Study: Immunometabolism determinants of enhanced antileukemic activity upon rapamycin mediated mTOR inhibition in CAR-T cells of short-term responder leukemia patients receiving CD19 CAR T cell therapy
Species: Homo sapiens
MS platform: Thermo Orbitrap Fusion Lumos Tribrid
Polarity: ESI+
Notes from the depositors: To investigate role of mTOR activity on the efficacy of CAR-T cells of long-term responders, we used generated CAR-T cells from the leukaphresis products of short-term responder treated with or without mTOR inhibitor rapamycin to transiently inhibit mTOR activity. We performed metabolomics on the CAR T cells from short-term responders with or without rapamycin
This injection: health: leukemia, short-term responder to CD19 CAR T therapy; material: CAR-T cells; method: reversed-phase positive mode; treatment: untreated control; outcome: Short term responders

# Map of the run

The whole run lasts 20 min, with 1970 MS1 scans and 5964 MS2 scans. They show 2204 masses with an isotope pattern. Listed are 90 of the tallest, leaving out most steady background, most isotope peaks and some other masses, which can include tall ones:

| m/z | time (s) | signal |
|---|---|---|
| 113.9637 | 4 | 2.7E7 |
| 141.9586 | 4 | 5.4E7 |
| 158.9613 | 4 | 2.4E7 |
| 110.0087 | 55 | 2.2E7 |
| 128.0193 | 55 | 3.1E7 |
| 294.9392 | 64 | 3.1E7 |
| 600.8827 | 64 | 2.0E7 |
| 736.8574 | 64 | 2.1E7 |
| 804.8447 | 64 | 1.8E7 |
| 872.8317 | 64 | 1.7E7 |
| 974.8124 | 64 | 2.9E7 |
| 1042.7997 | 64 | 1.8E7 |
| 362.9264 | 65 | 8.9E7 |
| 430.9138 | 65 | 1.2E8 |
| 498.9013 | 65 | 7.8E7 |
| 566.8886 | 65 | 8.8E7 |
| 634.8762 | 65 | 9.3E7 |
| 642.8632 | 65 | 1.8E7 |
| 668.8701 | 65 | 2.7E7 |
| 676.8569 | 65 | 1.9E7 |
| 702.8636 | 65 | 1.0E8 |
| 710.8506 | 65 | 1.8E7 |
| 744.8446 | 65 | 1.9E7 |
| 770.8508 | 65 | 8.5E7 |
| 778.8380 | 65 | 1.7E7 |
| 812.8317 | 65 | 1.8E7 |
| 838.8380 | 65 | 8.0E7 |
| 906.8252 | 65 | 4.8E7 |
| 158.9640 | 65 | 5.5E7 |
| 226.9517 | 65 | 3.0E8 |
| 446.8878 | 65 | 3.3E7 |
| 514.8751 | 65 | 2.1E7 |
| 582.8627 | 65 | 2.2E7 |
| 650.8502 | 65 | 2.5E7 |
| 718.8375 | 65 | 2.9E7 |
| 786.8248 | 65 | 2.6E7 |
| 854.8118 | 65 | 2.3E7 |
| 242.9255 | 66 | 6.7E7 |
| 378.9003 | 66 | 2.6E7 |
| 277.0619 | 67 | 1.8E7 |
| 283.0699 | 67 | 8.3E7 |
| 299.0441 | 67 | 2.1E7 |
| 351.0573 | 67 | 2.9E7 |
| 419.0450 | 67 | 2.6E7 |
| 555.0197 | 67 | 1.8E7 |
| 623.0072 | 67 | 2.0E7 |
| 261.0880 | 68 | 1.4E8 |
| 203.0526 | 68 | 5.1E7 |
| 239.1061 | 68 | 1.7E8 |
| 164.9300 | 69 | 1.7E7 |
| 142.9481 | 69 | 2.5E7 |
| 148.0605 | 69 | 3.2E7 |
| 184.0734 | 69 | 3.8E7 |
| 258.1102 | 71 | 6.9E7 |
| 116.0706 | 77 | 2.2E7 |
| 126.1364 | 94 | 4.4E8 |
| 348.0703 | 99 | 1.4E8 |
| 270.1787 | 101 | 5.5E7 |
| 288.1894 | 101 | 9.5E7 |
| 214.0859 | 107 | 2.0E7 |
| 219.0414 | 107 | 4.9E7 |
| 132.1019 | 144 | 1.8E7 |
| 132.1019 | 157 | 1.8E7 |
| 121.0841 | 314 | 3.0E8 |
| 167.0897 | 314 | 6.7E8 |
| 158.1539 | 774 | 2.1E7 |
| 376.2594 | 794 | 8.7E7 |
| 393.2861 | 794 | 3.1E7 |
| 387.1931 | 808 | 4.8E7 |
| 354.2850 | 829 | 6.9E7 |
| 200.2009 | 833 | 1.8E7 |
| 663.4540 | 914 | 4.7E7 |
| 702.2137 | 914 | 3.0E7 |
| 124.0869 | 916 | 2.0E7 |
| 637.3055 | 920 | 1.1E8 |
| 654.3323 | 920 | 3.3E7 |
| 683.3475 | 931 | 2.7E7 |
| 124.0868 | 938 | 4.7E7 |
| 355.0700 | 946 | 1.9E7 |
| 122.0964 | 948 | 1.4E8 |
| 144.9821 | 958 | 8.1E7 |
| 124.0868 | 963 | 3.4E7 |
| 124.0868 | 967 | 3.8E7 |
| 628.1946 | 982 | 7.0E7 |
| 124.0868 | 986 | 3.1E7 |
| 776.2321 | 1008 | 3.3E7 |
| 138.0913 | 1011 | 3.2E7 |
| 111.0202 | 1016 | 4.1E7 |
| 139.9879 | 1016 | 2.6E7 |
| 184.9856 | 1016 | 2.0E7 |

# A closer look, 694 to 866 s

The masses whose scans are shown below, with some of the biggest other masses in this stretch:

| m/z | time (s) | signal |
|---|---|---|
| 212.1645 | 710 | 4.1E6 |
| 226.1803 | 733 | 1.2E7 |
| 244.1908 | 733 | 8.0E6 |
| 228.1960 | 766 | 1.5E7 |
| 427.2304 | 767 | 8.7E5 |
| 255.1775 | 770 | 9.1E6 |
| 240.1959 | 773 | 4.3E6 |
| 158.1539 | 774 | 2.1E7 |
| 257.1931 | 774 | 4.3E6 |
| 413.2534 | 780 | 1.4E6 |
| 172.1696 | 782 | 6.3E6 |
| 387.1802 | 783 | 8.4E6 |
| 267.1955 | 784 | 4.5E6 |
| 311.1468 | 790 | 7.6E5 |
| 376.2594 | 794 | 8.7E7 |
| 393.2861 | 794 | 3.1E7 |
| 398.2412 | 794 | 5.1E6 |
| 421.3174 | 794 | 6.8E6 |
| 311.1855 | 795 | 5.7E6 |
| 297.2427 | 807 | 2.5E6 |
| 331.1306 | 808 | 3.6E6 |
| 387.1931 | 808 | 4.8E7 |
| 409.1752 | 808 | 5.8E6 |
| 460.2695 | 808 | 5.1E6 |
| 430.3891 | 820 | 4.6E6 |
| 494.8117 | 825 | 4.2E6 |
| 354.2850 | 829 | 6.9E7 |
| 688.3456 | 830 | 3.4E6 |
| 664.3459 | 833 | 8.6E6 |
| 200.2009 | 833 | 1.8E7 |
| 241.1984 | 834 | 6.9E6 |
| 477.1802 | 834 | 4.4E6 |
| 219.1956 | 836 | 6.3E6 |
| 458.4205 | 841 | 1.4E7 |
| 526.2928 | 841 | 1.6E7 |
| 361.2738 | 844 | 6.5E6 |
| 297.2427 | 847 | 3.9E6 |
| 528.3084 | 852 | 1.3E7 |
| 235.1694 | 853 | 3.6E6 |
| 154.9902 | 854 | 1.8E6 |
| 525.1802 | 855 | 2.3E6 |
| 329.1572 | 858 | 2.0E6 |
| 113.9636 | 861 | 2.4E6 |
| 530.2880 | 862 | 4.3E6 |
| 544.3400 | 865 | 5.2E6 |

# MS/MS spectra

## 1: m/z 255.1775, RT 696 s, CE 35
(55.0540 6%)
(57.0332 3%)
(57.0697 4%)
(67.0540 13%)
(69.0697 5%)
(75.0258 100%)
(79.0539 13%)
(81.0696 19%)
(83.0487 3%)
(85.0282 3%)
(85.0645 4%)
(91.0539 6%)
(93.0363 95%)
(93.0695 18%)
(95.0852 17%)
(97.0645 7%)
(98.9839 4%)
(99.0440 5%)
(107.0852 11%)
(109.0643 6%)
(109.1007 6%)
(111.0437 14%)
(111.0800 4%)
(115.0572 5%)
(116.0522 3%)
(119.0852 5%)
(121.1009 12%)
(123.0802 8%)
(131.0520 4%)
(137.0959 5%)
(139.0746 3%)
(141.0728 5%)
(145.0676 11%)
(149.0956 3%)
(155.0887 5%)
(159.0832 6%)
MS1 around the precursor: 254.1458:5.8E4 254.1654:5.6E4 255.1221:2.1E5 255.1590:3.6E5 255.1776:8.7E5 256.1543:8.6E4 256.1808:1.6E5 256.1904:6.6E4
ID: Candidate ion formulas, none certain: C15H27OS+ 0.73. Assuming C15H27OS+: fragments: 159.0832 C8H15OS+, 155.0887 C9H15S+, 145.0676 C7H13OS+, 141.0728 C8H13S+, 137.0959 C9H13O+, 123.0802 C8H11O+, 121.1009 C9H13+, 119.0852 C9H11+, 115.0572 C6H11S+, 109.1007 C8H13+, 109.0643 C7H9O+, 107.0852 C8H11+, 97.0645 C6H9O+, 95.0852 C7H11+, 93.0695 C7H9+, 93.0363 C3H9OS+, 91.0539 C7H7+, 85.0645 C5H9O+, 81.0696 C6H9+, 79.0539 C6H7+, 75.0258 C3H7S+, 69.0697 C5H9+, 67.0540 C5H7+, 55.0540 C4H7+. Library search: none.

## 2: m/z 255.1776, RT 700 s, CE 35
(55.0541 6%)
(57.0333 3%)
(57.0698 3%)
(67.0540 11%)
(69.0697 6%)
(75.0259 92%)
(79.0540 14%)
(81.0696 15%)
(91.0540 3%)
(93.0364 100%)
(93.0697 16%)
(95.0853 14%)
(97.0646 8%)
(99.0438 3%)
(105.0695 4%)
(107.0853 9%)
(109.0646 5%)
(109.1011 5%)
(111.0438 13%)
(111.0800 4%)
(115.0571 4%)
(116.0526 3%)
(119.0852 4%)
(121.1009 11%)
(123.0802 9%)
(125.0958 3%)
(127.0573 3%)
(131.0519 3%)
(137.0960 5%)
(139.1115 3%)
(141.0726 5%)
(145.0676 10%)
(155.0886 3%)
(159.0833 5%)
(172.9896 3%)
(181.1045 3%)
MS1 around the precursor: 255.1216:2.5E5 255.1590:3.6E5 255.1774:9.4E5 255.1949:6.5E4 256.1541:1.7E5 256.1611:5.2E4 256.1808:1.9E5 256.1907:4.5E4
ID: Candidate ion formulas, none certain: C15H27OS+ 0.81. Assuming C15H27OS+: fragments: 159.0833 C8H15OS+, 145.0676 C7H13OS+, 141.0726 C8H13S+, 137.0960 C9H13O+, 123.0802 C8H11O+, 121.1009 C9H13+, 115.0571 C6H11S+, 109.1011 C8H13+, 109.0646 C7H9O+, 107.0853 C8H11+, 105.0695 C8H9+, 97.0646 C6H9O+, 95.0853 C7H11+, 93.0697 C7H9+, 93.0364 C3H9OS+, 81.0696 C6H9+, 79.0540 C6H7+, 75.0259 C3H7S+, 69.0697 C5H9+, 67.0540 C5H7+, 55.0541 C4H7+. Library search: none.

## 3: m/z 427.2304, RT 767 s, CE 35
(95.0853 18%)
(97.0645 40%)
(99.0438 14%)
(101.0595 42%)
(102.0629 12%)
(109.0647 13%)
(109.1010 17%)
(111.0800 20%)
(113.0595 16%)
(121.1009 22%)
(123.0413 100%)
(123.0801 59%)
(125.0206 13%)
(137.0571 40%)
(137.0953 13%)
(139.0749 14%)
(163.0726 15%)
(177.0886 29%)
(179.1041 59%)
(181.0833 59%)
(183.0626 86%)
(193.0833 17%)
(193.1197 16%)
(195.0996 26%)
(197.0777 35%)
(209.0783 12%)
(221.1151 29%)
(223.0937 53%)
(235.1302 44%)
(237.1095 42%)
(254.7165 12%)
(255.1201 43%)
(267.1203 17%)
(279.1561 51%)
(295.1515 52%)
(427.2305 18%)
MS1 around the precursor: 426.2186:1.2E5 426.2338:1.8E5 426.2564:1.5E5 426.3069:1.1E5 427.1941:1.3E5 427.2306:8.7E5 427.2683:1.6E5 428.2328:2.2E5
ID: C20H36NaO8+; most likely C20H36O8 as [M+Na]+. No structure assigned.
Fragment ions: 95.0853: C7H11+; 97.0645: C6H9O+; 99.0438: C5H7O2+; 101.0595: C5H9O2+; 109.0647: C7H9O+; 109.1010: C8H13+; 111.0800: C7H11O+; 113.0595: C6H9O2+; 121.1009: C9H13+; 123.0413: C5H8NaO2+; 123.0801: C8H11O+; 125.0206: C4H6NaO3+; 137.0571: C6H10NaO2+; 137.0953: C9H13O+; 139.0749: C8H11O2+; 163.0726: C8H12NaO2+; 177.0886: C9H14NaO2+; 179.1041: C9H16NaO2+; 181.0833: C8H14NaO3+; 183.0626: C7H12NaO4+; 193.0833: C9H14NaO3+; 193.1197: C10H18NaO2+; 195.0996: C9H16NaO3+; 197.0777: C8H14NaO4+; 209.0783: C9H14NaO4+; 221.1151: C11H18NaO3+; 223.0937: C10H16NaO4+; 235.1302: C12H20NaO3+; 237.1095: C11H18NaO4+; 255.1201: C11H20NaO5+; 267.1203: C12H20NaO5+; 279.1561: C14H24NaO4+; 295.1515: C14H24NaO5+; 427.2305: precursor

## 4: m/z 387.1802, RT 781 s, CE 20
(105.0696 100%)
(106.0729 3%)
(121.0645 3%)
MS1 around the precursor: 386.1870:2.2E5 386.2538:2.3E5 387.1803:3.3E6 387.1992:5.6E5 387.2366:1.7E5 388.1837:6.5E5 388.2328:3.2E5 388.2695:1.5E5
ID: Tentatively Cc1ccc(C2OC3COC(c4ccc(C)cc4)OC3C(C(O)CO)O2)cc1 (C22H26O6, [M+H]+).
Fragment ions: 105.0696: C8H9+
Candidates for C22H26O6 [M+H]+, with the chance of each: Cc1ccc(C2OC3COC(c4ccc(C)cc4)OC3C(C(O)CO)O2)cc1 0.51; Cc1ccc(C2OCC(C3OC(c4ccc(C)cc4)OC3C(O)CO)O2)cc1 0.05; Cc1ccc(C2OCC(C(O)C(O)C3COC(c4ccc(C)cc4)O3)O2)cc1 0.04; other 0.40

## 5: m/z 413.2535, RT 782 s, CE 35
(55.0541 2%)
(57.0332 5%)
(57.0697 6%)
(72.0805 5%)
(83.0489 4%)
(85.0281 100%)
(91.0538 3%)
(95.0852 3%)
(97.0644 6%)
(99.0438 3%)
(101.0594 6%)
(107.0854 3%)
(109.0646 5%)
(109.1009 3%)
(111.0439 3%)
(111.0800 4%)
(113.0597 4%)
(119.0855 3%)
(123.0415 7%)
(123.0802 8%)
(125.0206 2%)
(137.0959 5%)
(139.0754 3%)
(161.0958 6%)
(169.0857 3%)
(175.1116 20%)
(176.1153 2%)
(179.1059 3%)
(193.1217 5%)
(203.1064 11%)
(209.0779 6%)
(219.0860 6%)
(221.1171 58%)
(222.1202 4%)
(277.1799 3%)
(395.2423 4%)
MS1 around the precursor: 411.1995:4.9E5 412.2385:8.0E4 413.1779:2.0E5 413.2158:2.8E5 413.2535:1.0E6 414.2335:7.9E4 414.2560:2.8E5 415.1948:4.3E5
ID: C22H37O7+; most likely C22H36O7 as [M+H]+. No structure assigned.
Fragment ions: 57.0332: C3H5O+; 57.0697: C4H9+; 83.0489: C5H7O+; 85.0281: C4H5O2+; 97.0644: C6H9O+; 101.0594: C5H9O2+; 109.0646: C7H9O+; 111.0800: C7H11O+; 123.0802: C8H11O+; 137.0959: C9H13O+; 161.0958: C11H13O+; 175.1116: C12H15O+; 193.1217: C12H17O2+; 203.1064: C13H15O2+; 219.0860: C9H15O6+; 221.1171: C13H17O3+

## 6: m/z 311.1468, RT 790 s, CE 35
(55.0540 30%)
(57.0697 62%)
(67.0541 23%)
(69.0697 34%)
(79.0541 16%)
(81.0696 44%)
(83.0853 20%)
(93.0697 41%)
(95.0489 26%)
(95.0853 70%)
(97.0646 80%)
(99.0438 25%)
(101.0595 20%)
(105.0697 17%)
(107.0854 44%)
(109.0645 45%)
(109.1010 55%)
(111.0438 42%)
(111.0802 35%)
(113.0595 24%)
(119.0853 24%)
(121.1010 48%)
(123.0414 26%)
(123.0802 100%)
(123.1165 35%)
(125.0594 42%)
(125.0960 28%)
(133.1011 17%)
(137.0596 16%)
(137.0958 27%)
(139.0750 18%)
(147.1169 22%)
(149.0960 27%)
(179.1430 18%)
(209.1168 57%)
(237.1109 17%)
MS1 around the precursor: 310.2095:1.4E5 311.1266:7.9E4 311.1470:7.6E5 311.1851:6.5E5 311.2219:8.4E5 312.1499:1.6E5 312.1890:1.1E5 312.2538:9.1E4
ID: Tentative composition C14H24NaO6+. The call may need more than this one scan. The spectrum may be mixed.
Fragment ions: 55.0540: C4H7+; 57.0697: C4H9+; 67.0541: C5H7+; 69.0697: C5H9+; 79.0541: C6H7+; 81.0696: C6H9+; 83.0853: C6H11+; 93.0697: C7H9+; 95.0489: C6H7O+; 95.0853: C7H11+; 97.0646: C6H9O+; 99.0438: C5H7O2+; 101.0595: C5H9O2+; 105.0697: C8H9+; 107.0854: C8H11+; 109.0645: C7H9O+; 109.1010: C8H13+; 111.0438: C6H7O2+; 111.0802: C7H11O+; 113.0595: C6H9O2+; 119.0853: C9H11+; 121.1010: C9H13+; 123.0414: C5H8NaO2+; 123.0802: C8H11O+; 123.1165: C9H15+; 125.0594: C7H9O2+; 125.0960: C8H13O+; 133.1011: C10H13+; 137.0596: C8H9O2+; 137.0958: C9H13O+; 139.0750: C8H11O2+; 147.1169: C11H15+; 149.0960: C10H13O+; 179.1430: C12H19O+; 209.1168: C12H17O3+; 237.1109: C13H17O4+

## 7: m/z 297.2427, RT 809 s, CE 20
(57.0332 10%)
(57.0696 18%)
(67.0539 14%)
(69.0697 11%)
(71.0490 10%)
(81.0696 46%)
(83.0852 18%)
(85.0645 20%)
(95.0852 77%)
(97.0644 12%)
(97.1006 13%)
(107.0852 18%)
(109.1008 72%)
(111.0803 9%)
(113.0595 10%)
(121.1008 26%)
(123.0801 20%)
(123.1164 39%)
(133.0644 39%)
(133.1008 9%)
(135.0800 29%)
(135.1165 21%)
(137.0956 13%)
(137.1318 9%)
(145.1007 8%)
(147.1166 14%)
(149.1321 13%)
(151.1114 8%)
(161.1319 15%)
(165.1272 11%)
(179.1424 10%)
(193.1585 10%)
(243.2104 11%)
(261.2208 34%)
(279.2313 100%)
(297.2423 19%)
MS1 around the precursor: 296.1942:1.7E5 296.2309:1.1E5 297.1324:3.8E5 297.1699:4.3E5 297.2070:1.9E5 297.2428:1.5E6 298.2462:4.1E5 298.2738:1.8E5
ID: Tentatively the lipid FA 18:1;O2 (C18H34O4, [M+H-H2O]+).
Fragment ions: 57.0332: C3H5O+; 57.0696: C4H9+; 67.0539: C5H7+; 69.0697: C5H9+; 71.0490: C4H7O+; 81.0696: C6H9+; 83.0852: C6H11+; 85.0645: C5H9O+; 95.0852: C7H11+; 97.0644: C6H9O+; 97.1006: C7H13+; 107.0852: C8H11+; 109.1008: C8H13+; 111.0803: C7H11O+; 113.0595: C6H9O2+; 121.1008: C9H13+; 123.0801: C8H11O+; 123.1164: C9H15+; 133.0644: C9H9O+; 133.1008: C10H13+; 135.0800: C9H11O+; 135.1165: C10H15+; 137.0956: C9H13O+; 137.1318: C10H17+; 145.1007: C11H13+; 147.1166: C11H15+; 149.1321: C11H17+; 151.1114: C10H15O+; 161.1319: C12H17+; 165.1272: C11H17O+; 179.1424: C12H19O+; 193.1585: C13H21O+; 243.2104: C18H27+; 261.2208: C18H29O+; 279.2313: C18H31O2+; 297.2423: precursor

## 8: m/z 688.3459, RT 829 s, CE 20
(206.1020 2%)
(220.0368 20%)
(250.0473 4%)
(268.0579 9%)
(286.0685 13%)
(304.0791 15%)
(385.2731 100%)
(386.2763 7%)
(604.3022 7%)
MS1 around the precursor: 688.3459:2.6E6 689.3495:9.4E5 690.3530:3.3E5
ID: Tentative composition C33H55NO12P+.
Fragment ions: 220.0368: C7H11NO5P+; 268.0579: C8H15NO7P+; 286.0685: C8H17NO8P+; 304.0791: C8H19NO9P+; 385.2731: C25H37O3+; 604.3022: C32H47NO8P+
Candidates for C33H54NO12P [M+H]+, with the chance of each: CCC=CCC=CCC=CCC=CCC=CCC=CCCC(=O)OC(CO)COP(=O)(O)OCCNCC1(O)OCC(O)C(O)C1O 0.33; CCC=CCC=CCC=CCC=CCC=CCC=CCCC(=O)OCC(O)COP(=O)(O)OCCNCC1(O)OCC(O)C(O)C1O 0.14; other 0.53

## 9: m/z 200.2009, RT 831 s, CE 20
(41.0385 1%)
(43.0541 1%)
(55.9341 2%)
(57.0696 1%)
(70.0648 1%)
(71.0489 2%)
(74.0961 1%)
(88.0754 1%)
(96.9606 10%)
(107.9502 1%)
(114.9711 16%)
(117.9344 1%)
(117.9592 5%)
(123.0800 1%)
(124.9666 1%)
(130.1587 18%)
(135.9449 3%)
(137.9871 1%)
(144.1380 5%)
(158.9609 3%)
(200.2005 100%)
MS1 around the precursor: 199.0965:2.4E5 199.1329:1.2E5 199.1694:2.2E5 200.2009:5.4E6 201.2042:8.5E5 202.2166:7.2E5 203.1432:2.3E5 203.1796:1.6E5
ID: C12H26NO+; most likely C12H25NO as [M+H]+. No structure assigned.

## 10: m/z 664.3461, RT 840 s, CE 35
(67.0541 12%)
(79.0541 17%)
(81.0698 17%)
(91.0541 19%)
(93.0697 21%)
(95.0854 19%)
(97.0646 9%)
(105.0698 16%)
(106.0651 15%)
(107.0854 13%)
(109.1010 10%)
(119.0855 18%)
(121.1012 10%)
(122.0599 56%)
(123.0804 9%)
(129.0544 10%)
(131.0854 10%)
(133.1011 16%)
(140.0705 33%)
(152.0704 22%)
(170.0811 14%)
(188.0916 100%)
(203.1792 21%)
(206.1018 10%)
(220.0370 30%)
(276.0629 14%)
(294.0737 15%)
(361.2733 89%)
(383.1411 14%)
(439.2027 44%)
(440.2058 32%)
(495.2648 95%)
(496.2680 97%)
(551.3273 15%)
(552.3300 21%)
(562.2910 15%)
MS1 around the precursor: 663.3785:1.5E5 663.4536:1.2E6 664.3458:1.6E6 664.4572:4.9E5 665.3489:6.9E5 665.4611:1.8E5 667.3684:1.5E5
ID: C31H55NO12P+; most likely C31H54NO12P as [M+H]+. No structure assigned. A better scan would help confirm this.
Fragment ions: 67.0541: C5H7+; 79.0541: C6H7+; 81.0698: C6H9+; 91.0541: C7H7+; 93.0697: C7H9+; 95.0854: C7H11+; 97.0646: C6H9O+; 105.0698: C8H9+; 106.0651: C7H8N+; 107.0854: C8H11+; 109.1010: C8H13+; 119.0855: C9H11+; 121.1012: C9H13+; 122.0599: C7H8NO+; 123.0804: C8H11O+; 129.0544: C6H9O3+; 131.0854: C10H11+; 133.1011: C10H13+; 140.0705: C7H10NO2+; 152.0704: C8H10NO2+; 170.0811: C8H12NO3+; 188.0916: C8H14NO4+; 203.1792: C15H23+; 206.1018: C8H16NO5+; 220.0370: C7H11NO5P+; 276.0629: C10H15NO6P+; 294.0737: C10H17NO7P+; 361.2733: C23H37O3+; 496.2680: C29H38NO6+; 562.2910: C30H45NO7P+
Candidates for C31H54NO12P [M+H]+, with the chance of each: CCCCCC=CCC=CCC=CCC=CCCCC(=O)OC(CO)COP(=O)(O)OCCNCC1(O)OCC(O)C(O)C1O (in silico) 0.12; CCCCCC=CCC=CCC=CCC=CCCCC(=O)OCC(O)COP(=O)(O)OCCNCC1(O)OCC(O)C(O)C1O (in silico) 0.05; other 0.83

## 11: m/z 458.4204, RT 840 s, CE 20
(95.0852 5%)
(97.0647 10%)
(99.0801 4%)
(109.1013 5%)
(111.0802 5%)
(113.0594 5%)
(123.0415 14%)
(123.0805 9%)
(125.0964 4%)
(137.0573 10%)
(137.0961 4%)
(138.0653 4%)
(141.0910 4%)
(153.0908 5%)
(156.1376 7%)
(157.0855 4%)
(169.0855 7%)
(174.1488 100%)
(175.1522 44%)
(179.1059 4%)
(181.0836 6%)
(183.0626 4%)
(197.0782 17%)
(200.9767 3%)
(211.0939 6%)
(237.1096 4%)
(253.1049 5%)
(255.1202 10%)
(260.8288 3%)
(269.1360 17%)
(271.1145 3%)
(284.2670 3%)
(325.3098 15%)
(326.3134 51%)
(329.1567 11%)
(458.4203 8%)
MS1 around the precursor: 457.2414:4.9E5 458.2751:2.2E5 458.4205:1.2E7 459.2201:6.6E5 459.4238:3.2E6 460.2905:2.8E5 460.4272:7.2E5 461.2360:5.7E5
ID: Tentative composition C27H56NO4+. Much of the strong signal is not assigned to this ion.

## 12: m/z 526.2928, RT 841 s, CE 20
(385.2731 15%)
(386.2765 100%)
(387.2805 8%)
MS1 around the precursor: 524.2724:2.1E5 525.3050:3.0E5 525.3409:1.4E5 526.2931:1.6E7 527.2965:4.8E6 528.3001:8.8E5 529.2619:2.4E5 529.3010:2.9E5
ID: Tentative composition C27H45NO7P+.

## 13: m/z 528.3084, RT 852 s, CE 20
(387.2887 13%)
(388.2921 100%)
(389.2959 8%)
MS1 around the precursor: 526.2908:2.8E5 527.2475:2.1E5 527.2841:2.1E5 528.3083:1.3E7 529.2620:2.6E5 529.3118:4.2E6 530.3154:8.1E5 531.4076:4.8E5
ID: Ion formula C27H47NO7P+; adduct and structure open. A better scan would help confirm this.

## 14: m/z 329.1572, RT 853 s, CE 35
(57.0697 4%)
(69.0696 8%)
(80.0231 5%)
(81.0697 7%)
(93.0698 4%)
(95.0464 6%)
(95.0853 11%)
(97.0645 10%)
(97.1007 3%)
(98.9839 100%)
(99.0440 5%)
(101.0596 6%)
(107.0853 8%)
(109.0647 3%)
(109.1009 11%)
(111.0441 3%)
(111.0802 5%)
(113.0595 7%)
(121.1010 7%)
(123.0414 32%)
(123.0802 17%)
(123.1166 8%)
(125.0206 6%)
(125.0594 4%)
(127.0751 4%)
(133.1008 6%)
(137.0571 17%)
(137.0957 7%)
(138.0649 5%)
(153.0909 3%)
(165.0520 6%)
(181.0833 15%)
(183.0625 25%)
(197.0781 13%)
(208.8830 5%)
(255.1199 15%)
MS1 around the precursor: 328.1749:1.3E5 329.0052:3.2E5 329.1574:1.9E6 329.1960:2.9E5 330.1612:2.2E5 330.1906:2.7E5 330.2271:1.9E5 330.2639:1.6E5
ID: C14H26NaO7+; most likely C14H26O7 as [M+Na]+. No structure assigned. A better scan would help confirm this.
Fragment ions: 57.0697: C4H9+; 69.0696: C5H9+; 81.0697: C6H9+; 95.0464: C4H8NaO+; 95.0853: C7H11+; 97.0645: C6H9O+; 99.0440: C5H7O2+; 101.0596: C5H9O2+; 107.0853: C8H11+; 109.1009: C8H13+; 111.0802: C7H11O+; 113.0595: C6H9O2+; 121.1010: C9H13+; 123.0414: C5H8NaO2+; 123.0802: C8H11O+; 123.1166: C9H15+; 125.0206: C4H6NaO3+; 127.0751: C7H11O2+; 133.1008: C10H13+; 137.0571: C6H10NaO2+; 137.0957: C9H13O+; 165.0520: C7H10NaO3+; 181.0833: C8H14NaO3+; 183.0625: C7H12NaO4+; 197.0781: C8H14NaO4+; 255.1199: C11H20NaO5+

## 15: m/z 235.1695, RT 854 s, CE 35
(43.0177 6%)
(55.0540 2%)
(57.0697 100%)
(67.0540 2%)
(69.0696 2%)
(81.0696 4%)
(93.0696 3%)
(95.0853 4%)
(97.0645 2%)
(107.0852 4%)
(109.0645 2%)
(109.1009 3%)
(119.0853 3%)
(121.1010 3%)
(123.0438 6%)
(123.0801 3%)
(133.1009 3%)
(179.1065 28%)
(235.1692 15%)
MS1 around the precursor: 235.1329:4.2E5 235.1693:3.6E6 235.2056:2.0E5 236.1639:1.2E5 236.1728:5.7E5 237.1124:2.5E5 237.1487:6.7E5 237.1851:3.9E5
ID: Tentatively 3,5-Ditert-butyl-4-hydroxybenzaldehyde, CC(C)(C)c1cc(C=O)cc(C(C)(C)C)c1O (C15H22O2, [M+H]+).
Fragment ions: 43.0177: C2H3O+; 57.0697: C4H9+; 95.0853: C7H11+; 123.0438: C7H7O2+; 179.1065: C11H15O2+; 235.1692: precursor
Candidates for C15H22O2 [M+H]+, with the chance of each: 3,5-Ditert-butyl-4-hydroxybenzaldehyde, CC(C)(C)c1cc(C=O)cc(C(C)(C)C)c1O 0.52; 3,5-Di-tert-butylsalicylaldehyde, CC(C)(C)c1cc(C=O)c(O)c(C(C)(C)C)c1 0.12; other 0.36

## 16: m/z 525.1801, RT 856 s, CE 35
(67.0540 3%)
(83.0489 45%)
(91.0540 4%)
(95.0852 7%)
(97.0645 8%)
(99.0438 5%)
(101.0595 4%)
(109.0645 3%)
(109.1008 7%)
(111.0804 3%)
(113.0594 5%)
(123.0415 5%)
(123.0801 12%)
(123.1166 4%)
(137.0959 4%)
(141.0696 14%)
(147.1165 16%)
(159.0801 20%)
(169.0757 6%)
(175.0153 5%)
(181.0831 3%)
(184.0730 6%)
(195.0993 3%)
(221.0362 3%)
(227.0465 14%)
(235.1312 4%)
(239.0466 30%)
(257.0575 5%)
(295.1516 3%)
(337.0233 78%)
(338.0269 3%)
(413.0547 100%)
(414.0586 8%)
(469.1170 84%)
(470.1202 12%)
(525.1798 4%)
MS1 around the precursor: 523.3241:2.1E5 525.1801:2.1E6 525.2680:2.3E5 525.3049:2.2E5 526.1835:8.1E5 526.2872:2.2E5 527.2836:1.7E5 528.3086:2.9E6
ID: Precursor loses C4H8 to 469.1170. Fragments with one fitting formula: 147.1165 C11H15+, 141.0696 C11H9+, 123.0801 C8H11O+, 109.1008 C8H13+, 99.0438 C5H7O2+, 97.0645 C6H9O+, 95.0852 C7H11+, 83.0489 C5H7O+. No formula scored well. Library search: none.

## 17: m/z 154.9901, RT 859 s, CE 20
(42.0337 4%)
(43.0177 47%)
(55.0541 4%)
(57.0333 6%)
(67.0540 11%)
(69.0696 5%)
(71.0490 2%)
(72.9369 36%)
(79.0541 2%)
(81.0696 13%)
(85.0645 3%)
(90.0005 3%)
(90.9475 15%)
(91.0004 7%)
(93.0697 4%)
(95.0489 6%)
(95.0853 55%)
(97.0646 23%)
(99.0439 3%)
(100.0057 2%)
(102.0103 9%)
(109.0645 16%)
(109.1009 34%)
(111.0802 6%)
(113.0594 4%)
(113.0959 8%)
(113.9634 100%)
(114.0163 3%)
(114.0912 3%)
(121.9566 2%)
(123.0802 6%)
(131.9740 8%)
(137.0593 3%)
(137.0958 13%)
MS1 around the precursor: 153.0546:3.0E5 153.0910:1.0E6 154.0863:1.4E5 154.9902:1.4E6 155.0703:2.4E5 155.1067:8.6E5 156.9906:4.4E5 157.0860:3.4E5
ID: Fragments with one fitting formula: 43.0177 C2H3O+. No formula scored well. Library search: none.

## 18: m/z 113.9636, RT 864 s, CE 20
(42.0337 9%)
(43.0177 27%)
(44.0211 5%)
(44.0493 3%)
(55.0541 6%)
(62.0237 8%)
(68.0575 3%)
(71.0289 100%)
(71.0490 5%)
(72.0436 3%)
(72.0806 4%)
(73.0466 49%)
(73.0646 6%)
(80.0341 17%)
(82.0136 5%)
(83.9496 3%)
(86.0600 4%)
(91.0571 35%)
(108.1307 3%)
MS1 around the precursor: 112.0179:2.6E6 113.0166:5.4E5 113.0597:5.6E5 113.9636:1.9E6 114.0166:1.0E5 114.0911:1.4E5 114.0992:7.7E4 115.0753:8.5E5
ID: No formula scored well. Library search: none.

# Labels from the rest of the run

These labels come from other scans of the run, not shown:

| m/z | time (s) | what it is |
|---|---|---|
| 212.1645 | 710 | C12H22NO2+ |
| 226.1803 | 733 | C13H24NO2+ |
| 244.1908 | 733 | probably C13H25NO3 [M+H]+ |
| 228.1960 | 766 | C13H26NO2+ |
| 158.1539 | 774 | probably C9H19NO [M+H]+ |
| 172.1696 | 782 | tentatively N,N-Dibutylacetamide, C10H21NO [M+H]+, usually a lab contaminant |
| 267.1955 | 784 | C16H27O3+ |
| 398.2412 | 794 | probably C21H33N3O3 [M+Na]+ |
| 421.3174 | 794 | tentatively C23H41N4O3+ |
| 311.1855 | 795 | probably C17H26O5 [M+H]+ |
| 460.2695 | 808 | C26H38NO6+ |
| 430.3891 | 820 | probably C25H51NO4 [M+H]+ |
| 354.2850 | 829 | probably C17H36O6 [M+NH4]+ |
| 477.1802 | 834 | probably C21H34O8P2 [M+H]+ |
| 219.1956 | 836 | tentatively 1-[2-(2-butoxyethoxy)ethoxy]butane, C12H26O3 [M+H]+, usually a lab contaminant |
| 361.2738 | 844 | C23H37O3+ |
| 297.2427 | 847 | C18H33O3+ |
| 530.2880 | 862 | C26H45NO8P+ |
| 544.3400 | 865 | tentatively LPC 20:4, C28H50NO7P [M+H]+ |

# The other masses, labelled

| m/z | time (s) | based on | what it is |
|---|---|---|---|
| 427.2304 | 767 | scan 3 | probably C20H36O8 [M+Na]+ |
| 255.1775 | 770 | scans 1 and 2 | unassigned |
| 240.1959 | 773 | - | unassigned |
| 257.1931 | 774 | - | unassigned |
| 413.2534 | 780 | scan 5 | probably C22H36O7 [M+H]+ |
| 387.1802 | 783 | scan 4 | tentatively Cc1ccc(C2OC3COC(c4ccc(C)cc4)OC3C(C(O)CO)O2)cc1, C22H26O6 [M+H]+ |
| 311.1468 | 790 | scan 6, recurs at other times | tentatively C14H24NaO6+ (the spectrum may be mixed) (perhaps background, or a peak's tail) |
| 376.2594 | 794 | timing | probably [M+H]+ of the molecule that gives 398.2412 (C21H33N3O3) |
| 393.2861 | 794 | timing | probably [M+NH4]+ of the molecule that gives 398.2412 (C21H33N3O3) |
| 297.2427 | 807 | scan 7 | tentatively FA 18:1;O2, C18H34O4 [M+H-H2O]+ |
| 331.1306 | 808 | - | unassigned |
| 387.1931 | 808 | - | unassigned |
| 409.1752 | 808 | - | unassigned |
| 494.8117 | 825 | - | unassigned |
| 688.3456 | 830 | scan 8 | tentatively C33H55NO12P+ |
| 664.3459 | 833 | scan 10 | probably C31H54NO12P [M+H]+ |
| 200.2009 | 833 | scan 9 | probably C12H25NO [M+H]+ |
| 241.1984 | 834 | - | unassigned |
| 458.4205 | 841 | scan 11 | tentatively C27H56NO4+ (the spectrum may be mixed) |
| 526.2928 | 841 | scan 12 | tentatively C27H45NO7P+ |
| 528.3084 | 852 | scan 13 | probably C27H47NO7P+ |
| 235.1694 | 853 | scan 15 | tentatively 3,5-Ditert-butyl-4-hydroxybenzaldehyde, C15H22O2 [M+H]+, usually a lab contaminant |
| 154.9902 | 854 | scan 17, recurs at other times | unassigned (perhaps background, or a peak's tail) |
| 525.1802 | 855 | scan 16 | unassigned |
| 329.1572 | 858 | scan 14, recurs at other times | probably C14H26O7 [M+Na]+ (perhaps background, or a peak's tail) |
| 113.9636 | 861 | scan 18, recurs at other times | unassigned (perhaps background, or a peak's tail) |

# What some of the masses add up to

- At 794 s, 3 masses probably come from one molecule, C21H33N3O3: 398.2412 [M+Na]+, 376.2594 [M+H]+ and 393.2861 [M+NH4]+.